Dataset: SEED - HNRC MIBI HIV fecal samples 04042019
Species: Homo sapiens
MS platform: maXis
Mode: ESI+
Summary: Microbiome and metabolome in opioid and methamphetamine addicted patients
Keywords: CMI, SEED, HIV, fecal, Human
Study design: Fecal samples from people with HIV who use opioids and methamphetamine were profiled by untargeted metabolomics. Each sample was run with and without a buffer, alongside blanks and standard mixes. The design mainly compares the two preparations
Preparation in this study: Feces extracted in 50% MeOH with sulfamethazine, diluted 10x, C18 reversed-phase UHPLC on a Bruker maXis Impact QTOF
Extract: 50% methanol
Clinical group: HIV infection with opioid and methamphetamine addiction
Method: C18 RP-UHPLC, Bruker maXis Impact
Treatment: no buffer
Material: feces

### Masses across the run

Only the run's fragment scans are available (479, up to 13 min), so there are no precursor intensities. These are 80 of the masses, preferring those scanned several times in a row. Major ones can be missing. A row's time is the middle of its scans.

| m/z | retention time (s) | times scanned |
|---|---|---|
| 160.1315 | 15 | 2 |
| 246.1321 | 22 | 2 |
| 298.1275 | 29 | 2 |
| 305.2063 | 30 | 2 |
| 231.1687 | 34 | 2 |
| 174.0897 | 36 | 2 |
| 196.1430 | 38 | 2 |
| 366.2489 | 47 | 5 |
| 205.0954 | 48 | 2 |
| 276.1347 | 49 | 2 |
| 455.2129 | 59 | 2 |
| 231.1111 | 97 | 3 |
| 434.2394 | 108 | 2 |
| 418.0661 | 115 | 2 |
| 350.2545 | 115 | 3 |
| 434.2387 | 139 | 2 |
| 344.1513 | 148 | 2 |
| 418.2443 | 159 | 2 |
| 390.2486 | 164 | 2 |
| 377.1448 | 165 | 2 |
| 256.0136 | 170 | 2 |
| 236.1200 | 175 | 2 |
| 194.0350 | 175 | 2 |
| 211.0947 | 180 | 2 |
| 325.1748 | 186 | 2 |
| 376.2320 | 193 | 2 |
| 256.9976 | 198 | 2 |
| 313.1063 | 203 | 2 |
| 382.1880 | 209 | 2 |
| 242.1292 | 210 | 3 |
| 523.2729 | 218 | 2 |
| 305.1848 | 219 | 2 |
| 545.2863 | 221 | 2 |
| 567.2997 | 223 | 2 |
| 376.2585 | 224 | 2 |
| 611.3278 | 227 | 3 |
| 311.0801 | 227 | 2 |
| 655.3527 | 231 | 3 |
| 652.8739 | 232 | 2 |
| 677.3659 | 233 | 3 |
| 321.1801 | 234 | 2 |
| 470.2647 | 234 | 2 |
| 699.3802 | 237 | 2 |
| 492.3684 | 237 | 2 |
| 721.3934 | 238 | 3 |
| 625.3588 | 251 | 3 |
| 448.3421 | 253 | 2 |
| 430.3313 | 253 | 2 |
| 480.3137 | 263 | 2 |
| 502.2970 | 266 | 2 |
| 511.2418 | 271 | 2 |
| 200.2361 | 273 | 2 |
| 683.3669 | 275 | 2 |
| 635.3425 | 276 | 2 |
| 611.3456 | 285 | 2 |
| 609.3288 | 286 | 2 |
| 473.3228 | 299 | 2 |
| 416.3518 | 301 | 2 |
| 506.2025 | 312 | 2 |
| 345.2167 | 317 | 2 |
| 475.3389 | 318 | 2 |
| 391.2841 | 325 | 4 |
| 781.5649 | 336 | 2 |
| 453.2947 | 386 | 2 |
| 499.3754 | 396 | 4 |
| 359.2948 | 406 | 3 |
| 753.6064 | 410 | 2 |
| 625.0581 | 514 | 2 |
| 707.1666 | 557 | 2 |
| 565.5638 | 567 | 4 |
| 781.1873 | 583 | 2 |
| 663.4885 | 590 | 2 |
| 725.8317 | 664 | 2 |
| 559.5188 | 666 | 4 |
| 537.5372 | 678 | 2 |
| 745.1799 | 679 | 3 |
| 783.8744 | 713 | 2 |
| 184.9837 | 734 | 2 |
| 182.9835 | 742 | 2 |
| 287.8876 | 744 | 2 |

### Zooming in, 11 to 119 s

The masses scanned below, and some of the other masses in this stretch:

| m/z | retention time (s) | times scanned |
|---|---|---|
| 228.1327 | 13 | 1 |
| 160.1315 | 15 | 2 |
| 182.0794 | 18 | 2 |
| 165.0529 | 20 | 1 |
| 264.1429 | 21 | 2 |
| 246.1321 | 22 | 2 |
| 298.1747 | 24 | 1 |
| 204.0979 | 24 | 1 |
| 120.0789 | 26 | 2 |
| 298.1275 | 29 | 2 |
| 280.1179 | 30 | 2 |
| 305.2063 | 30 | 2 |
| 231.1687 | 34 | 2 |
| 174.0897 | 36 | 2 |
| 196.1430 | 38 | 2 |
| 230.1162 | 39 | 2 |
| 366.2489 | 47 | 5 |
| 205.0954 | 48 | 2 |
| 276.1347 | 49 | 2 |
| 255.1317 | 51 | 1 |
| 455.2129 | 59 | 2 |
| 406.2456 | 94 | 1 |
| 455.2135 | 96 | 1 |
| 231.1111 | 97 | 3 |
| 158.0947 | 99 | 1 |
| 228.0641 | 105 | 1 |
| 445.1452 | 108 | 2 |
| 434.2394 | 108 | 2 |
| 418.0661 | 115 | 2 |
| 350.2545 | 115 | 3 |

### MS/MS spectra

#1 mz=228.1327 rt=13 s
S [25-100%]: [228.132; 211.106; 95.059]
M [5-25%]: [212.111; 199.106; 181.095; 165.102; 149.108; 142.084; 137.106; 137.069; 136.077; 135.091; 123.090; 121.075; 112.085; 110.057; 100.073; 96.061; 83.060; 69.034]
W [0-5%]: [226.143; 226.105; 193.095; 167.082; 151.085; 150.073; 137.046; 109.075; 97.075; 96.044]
Formula candidates: C10H18N3O3+ 0.81. The first would be C10H17N3O3 as [M+H]+. If C10H18N3O3+: assigned ions: 211.106 C10H15N2O3+, 199.106 C9H15N2O3+, 193.095 C10H13N2O2+, 181.095 C9H13N2O2+, 151.085 C8H11N2O+, 142.084 C7H12NO2+, 137.106 C8H13N2+, 137.069 C7H9N2O+, 135.091 C8H11N2+, 123.090 C7H11N2+, 121.075 C7H9N2+, 109.075 C6H9N2+, 97.075 C5H9N2+, 96.044 C5H6NO+, 95.059 C5H7N2+, 83.060 C4H7N2+, 69.034 C4H5O+. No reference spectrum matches.

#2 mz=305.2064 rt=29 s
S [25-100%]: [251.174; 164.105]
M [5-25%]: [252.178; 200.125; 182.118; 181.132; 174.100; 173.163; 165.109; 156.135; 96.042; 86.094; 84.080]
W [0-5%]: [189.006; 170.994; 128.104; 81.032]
Neutral losses: C5H8O4 to 173.163. By mass alone: 86.094 C5H12N+, 84.080 C5H10N+. Formula candidates: C14H29N2O5+ 0.22. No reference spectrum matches.

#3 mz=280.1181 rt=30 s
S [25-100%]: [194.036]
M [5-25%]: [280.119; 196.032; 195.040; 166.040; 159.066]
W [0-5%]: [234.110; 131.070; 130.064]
Tentative composition C14H18NO5+. A better scan would help confirm this.
Peak assignments: m/z 280.119 C14H18NO5+ (precursor); m/z 234.110 C13H16NO3+ (CH2O2 lost); m/z 159.066 C10H9NO+•; m/z 131.070 C6H11O3+; m/z 130.064 C9H8N+

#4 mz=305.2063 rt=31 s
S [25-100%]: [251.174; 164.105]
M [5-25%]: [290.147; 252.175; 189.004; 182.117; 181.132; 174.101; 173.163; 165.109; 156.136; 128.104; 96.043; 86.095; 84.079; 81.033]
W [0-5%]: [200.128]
Neutral losses: 3 H2O to 251.174. By mass alone: 86.095 C5H12N+, 84.079 C5H10N+. Formula candidates: C14H29N2O5+ 0.29. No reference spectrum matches.

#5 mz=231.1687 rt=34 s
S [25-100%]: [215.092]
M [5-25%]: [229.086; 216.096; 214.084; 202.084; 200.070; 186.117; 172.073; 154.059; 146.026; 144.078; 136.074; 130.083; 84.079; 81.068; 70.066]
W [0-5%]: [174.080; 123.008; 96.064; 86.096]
Tentative composition C11H23N2O3+. A better scan would help confirm this. Much of the strong signal is not assigned to this ion.

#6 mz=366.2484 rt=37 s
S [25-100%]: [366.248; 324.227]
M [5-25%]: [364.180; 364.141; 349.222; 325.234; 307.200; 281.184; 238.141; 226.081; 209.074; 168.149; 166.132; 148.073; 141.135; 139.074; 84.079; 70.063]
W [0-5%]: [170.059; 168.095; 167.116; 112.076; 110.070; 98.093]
Ion C18H32N5O3+, likely [M+H]+ of C18H31N5O3; structure open. A better scan would help confirm this.
Possible structures for C18H31N5O3 [M+H]+ (probability): N=C(N)N1CCN(CCCCN2C(=O)CC3(CCCC3)C(O)C2=O)CC1 (in silico), p=0.13; other, p=0.87
Peak assignments: m/z 366.248 C18H32N5O3+ (precursor); m/z 349.222 C18H29N4O3+ (NH3 lost); m/z 325.234 C17H31N3O3+•; m/z 324.227 C17H30N3O3+ (CH2N2 lost); m/z 307.200 C17H27N2O3+ (CH5N3 lost); m/z 281.184 C15H25N2O3+ (C3H7N3 lost); m/z 238.141 C13H20NO3+; m/z 170.059 C11H8NO+; m/z 167.116 C9H15N2O+; m/z 166.132 C9H16N3+; m/z 139.074 C8H11O2+; m/z 110.070 C5H8N3+; m/z 84.079 C5H10N+

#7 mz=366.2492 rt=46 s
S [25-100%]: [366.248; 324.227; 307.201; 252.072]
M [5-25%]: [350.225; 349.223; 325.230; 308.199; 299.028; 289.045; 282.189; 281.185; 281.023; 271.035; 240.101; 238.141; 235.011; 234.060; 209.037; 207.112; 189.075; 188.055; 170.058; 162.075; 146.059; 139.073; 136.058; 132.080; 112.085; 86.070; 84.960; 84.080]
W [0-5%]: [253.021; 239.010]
Ion C18H32N5O3+, likely [M+H]+ of C18H31N5O3; structure open.
Possible structures for C18H31N5O3 [M+H]+ (probability): N=C(N)N1CCN(CCCCN2C(=O)CC3(CCCC3)C(O)C2=O)CC1 (in silico), p=0.19; other, p=0.81
Peak assignments: m/z 366.248 C18H32N5O3+ (precursor); m/z 324.227 C17H30N3O3+ (CH2N2 lost); m/z 281.185 C15H25N2O3+ (C3H7N3 lost); m/z 238.141 C13H20NO3+; m/z 207.112 C11H15N2O2+; m/z 189.075 C9H9N4O+; m/z 188.055 C8H6N5O+; m/z 170.058 C11H8NO+; m/z 162.075 C7H8N5+; m/z 146.059 C9H8NO+; m/z 139.073 C8H11O2+; m/z 132.080 C9H10N+; m/z 112.085 C5H10N3+; m/z 86.070 C3H8N3+; m/z 84.080 C5H10N+

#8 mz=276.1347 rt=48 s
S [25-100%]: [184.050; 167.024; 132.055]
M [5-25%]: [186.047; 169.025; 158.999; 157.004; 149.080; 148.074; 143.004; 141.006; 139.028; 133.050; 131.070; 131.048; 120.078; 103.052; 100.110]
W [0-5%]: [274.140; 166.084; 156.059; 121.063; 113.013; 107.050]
Likely calcium adduct ion: CaC10H24N2O4+.

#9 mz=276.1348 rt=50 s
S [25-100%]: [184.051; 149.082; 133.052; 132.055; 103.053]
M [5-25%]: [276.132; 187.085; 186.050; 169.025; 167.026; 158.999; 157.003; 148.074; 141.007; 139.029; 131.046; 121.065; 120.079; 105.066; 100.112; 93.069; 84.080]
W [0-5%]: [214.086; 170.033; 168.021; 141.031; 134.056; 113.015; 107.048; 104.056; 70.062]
Likely calcium adduct ion: CaC10H24N2O4+.

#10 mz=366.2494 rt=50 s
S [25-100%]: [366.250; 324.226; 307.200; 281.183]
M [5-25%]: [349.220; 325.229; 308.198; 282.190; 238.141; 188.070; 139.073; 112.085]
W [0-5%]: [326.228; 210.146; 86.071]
Ion C18H32N5O3+, likely [M+H]+ of C18H31N5O3; structure open.
Possible structures for C18H31N5O3 [M+H]+ (probability): N=C(N)N1CCN(CCCCN2C(=O)CC3(CCCC3)C(O)C2=O)CC1 (in silico), p=0.19; other, p=0.81
Peak assignments: m/z 366.250 C18H32N5O3+ (precursor); m/z 349.220 C18H29N4O3+ (NH3 lost); m/z 324.226 C17H30N3O3+ (CH2N2 lost); m/z 307.200 C17H27N2O3+ (CH5N3 lost); m/z 282.190 C13H24N5O2+ (C5H8O lost); m/z 281.183 C15H25N2O3+ (C3H7N3 lost); m/z 238.141 C13H20NO3+; m/z 210.146 C12H20NO2+; m/z 188.070 C11H10NO2+; m/z 139.073 C6H9N3O+•; m/z 86.071 C3H8N3+

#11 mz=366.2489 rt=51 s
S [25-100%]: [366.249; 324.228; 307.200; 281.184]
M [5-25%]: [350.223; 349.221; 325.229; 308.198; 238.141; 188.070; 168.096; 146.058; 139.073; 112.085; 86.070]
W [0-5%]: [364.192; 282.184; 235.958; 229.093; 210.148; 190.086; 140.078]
Ion C18H32N5O3+, likely [M+H]+ of C18H31N5O3; structure open.
Possible structures for C18H31N5O3 [M+H]+ (probability): N=C(N)N1CCN(CCCCN2C(=O)CC3(CCCC3)C(O)C2=O)CC1 (in silico), p=0.19; other, p=0.81
Peak assignments: m/z 366.249 C18H32N5O3+ (precursor); m/z 349.221 C18H29N4O3+ (NH3 lost); m/z 307.200 C17H27N2O3+ (CH5N3 lost); m/z 281.184 C15H25N2O3+ (C3H7N3 lost); m/z 238.141 C13H20NO3+; m/z 210.148 C12H20NO2+; m/z 188.070 C11H10NO2+; m/z 146.058 C9H8NO+; m/z 139.073 C8H11O2+; m/z 112.085 C5H10N3+; m/z 86.070 C3H8N3+

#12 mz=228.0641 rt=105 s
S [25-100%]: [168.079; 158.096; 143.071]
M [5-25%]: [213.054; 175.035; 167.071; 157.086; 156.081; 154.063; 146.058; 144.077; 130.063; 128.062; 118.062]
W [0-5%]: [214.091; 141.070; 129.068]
Neutral losses: C2H2O3 to 154.063. No formula scored well. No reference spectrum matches.

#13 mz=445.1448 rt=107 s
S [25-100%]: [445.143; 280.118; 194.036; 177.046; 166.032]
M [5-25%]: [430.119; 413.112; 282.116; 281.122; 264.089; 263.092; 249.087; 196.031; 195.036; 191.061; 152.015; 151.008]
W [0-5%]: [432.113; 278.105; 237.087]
Tentatively CS(=O)c1ccccc1C(=N)N1CCN(CCc2cc3c(cc2Cl)NC(=O)C3)CC1 or a related isomer (C22H25ClN4O2S, [M+H]+).
Possible structures for C22H25ClN4O2S [M+H]+ (probability): CS(=O)c1ccccc1C(=N)N1CCN(CCc2cc3c(cc2Cl)NC(=O)C3)CC1, p=0.36; other, p=0.64
Peak assignments: m/z 445.143 C22H26ClN4O2S+ (precursor); m/z 280.118 C14H19ClN3O+; m/z 249.087 C12H14ClN4+; m/z 237.087 C11H14ClN4+; m/z 177.046 C9H9N2S+; m/z 152.015 C7H6NOS+; m/z 151.008 C4H8ClN2S+

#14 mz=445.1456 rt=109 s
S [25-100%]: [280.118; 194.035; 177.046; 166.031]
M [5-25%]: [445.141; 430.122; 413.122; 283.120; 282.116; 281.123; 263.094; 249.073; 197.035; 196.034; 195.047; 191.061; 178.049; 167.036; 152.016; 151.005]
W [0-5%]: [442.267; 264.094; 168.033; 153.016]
Tentatively CS(=O)c1ccccc1C(=N)N1CCN(CCc2cc3c(cc2Cl)NC(=O)C3)CC1 or a related isomer (C22H25ClN4O2S, [M+H]+).
Possible structures for C22H25ClN4O2S [M+H]+ (probability): CS(=O)c1ccccc1C(=N)N1CCN(CCc2cc3c(cc2Cl)NC(=O)C3)CC1, p=0.36; other, p=0.64
Peak assignments: m/z 445.141 C22H26ClN4O2S+ (precursor); m/z 280.118 C14H19ClN3O+; m/z 249.073 C14H9N4O+; m/z 196.034 C13H8S+•; m/z 195.047 C10H11O2S+; m/z 166.031 C8H8NOS+; m/z 152.016 C7H6NOS+

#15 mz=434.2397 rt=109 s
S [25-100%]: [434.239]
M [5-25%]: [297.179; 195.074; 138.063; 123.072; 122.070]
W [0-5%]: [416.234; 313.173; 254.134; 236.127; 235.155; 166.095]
Tentative composition C21H32N5O5+.
Possible structures for C21H31N5O5 [M+H]+ (probability): O=C1CC2(CCC(O)C2)C(O)C(=O)N1CCCCN1CCN(c2ncc(O)cn2)CC1 (in silico), p=0.12; other, p=0.88
Peak assignments: m/z 434.239 C21H32N5O5+ (precursor); m/z 313.173 C15H25N2O5+; m/z 297.179 C15H25N2O4+; m/z 254.134 C11H18N4O3+•; m/z 236.127 C13H18NO3+; m/z 195.074 C9H11N2O3+; m/z 166.095 C8H12N3O+; m/z 122.070 C6H8N3+

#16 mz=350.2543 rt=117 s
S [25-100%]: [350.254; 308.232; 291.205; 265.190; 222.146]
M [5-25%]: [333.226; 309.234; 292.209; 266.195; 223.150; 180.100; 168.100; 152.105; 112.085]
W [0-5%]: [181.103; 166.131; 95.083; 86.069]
Ion C18H32N5O2+, likely [M+H]+ of C18H31N5O2; structure open.
Possible structures for C18H31N5O2 [M+H]+ (probability): N=C(N)N1CCN(CCCCN2C(=O)CC3(CCCC3)CC2=O)CC1 (in silico), p=0.19; other, p=0.81
Peak assignments: m/z 350.254 C18H32N5O2+ (precursor); m/z 333.226 C18H29N4O2+ (NH3 lost); m/z 308.232 C17H30N3O2+ (CH2N2 lost); m/z 291.205 C17H27N2O2+ (CH5N3 lost); m/z 265.190 C15H25N2O2+ (C3H7N3 lost); m/z 222.146 C13H20NO2+; m/z 180.100 C10H14NO2+; m/z 168.100 C9H14NO2+; m/z 166.131 C9H16N3+; m/z 152.105 C9H14NO+; m/z 112.085 C5H10N3+; m/z 86.069 C3H8N3+

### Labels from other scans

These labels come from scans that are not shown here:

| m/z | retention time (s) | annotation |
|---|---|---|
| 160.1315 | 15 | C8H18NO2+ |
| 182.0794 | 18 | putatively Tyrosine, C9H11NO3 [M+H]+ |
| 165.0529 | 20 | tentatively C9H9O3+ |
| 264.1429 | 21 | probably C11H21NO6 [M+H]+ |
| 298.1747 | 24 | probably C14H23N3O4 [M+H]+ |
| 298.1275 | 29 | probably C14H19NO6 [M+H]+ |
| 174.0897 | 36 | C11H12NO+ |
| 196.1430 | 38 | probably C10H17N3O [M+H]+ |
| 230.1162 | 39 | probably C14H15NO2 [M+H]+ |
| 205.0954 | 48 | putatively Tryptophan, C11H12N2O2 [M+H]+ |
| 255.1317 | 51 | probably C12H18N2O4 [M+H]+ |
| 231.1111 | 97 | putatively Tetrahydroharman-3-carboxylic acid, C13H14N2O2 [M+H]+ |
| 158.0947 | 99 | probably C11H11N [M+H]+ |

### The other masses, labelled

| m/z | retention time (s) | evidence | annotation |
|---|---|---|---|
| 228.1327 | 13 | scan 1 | not assigned |
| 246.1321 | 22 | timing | probably [M+H-H2O]+ of the molecule that gives 264.1429 (C11H21NO6) |
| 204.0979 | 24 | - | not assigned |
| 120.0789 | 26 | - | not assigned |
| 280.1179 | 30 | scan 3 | tentatively C14H18NO5+ |
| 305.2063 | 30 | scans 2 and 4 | not assigned |
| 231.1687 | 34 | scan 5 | tentatively C11H23N2O3+ (the spectrum may be mixed) |
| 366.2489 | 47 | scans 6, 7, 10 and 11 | probably C18H31N5O3 [M+H]+ |
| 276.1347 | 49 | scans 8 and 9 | probably a calcium adduct ion |
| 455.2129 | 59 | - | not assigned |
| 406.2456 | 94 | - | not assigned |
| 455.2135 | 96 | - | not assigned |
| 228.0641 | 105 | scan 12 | not assigned |
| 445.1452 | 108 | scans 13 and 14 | tentatively CS(=O)c1ccccc1C(=N)N1CCN(CCc2cc3c(cc2Cl)NC(=O)C3)CC1 or an isomer, C22H25ClN4O2S [M+H]+ |
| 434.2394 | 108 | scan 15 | tentatively C21H32N5O5+ |
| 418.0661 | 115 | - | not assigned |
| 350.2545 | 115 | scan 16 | probably C18H31N5O2 [M+H]+ |

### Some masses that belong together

- At 21 s, 2 masses probably come from one molecule, C11H21NO6: 264.1429 [M+H]+ and 246.1321 [M+H-H2O]+.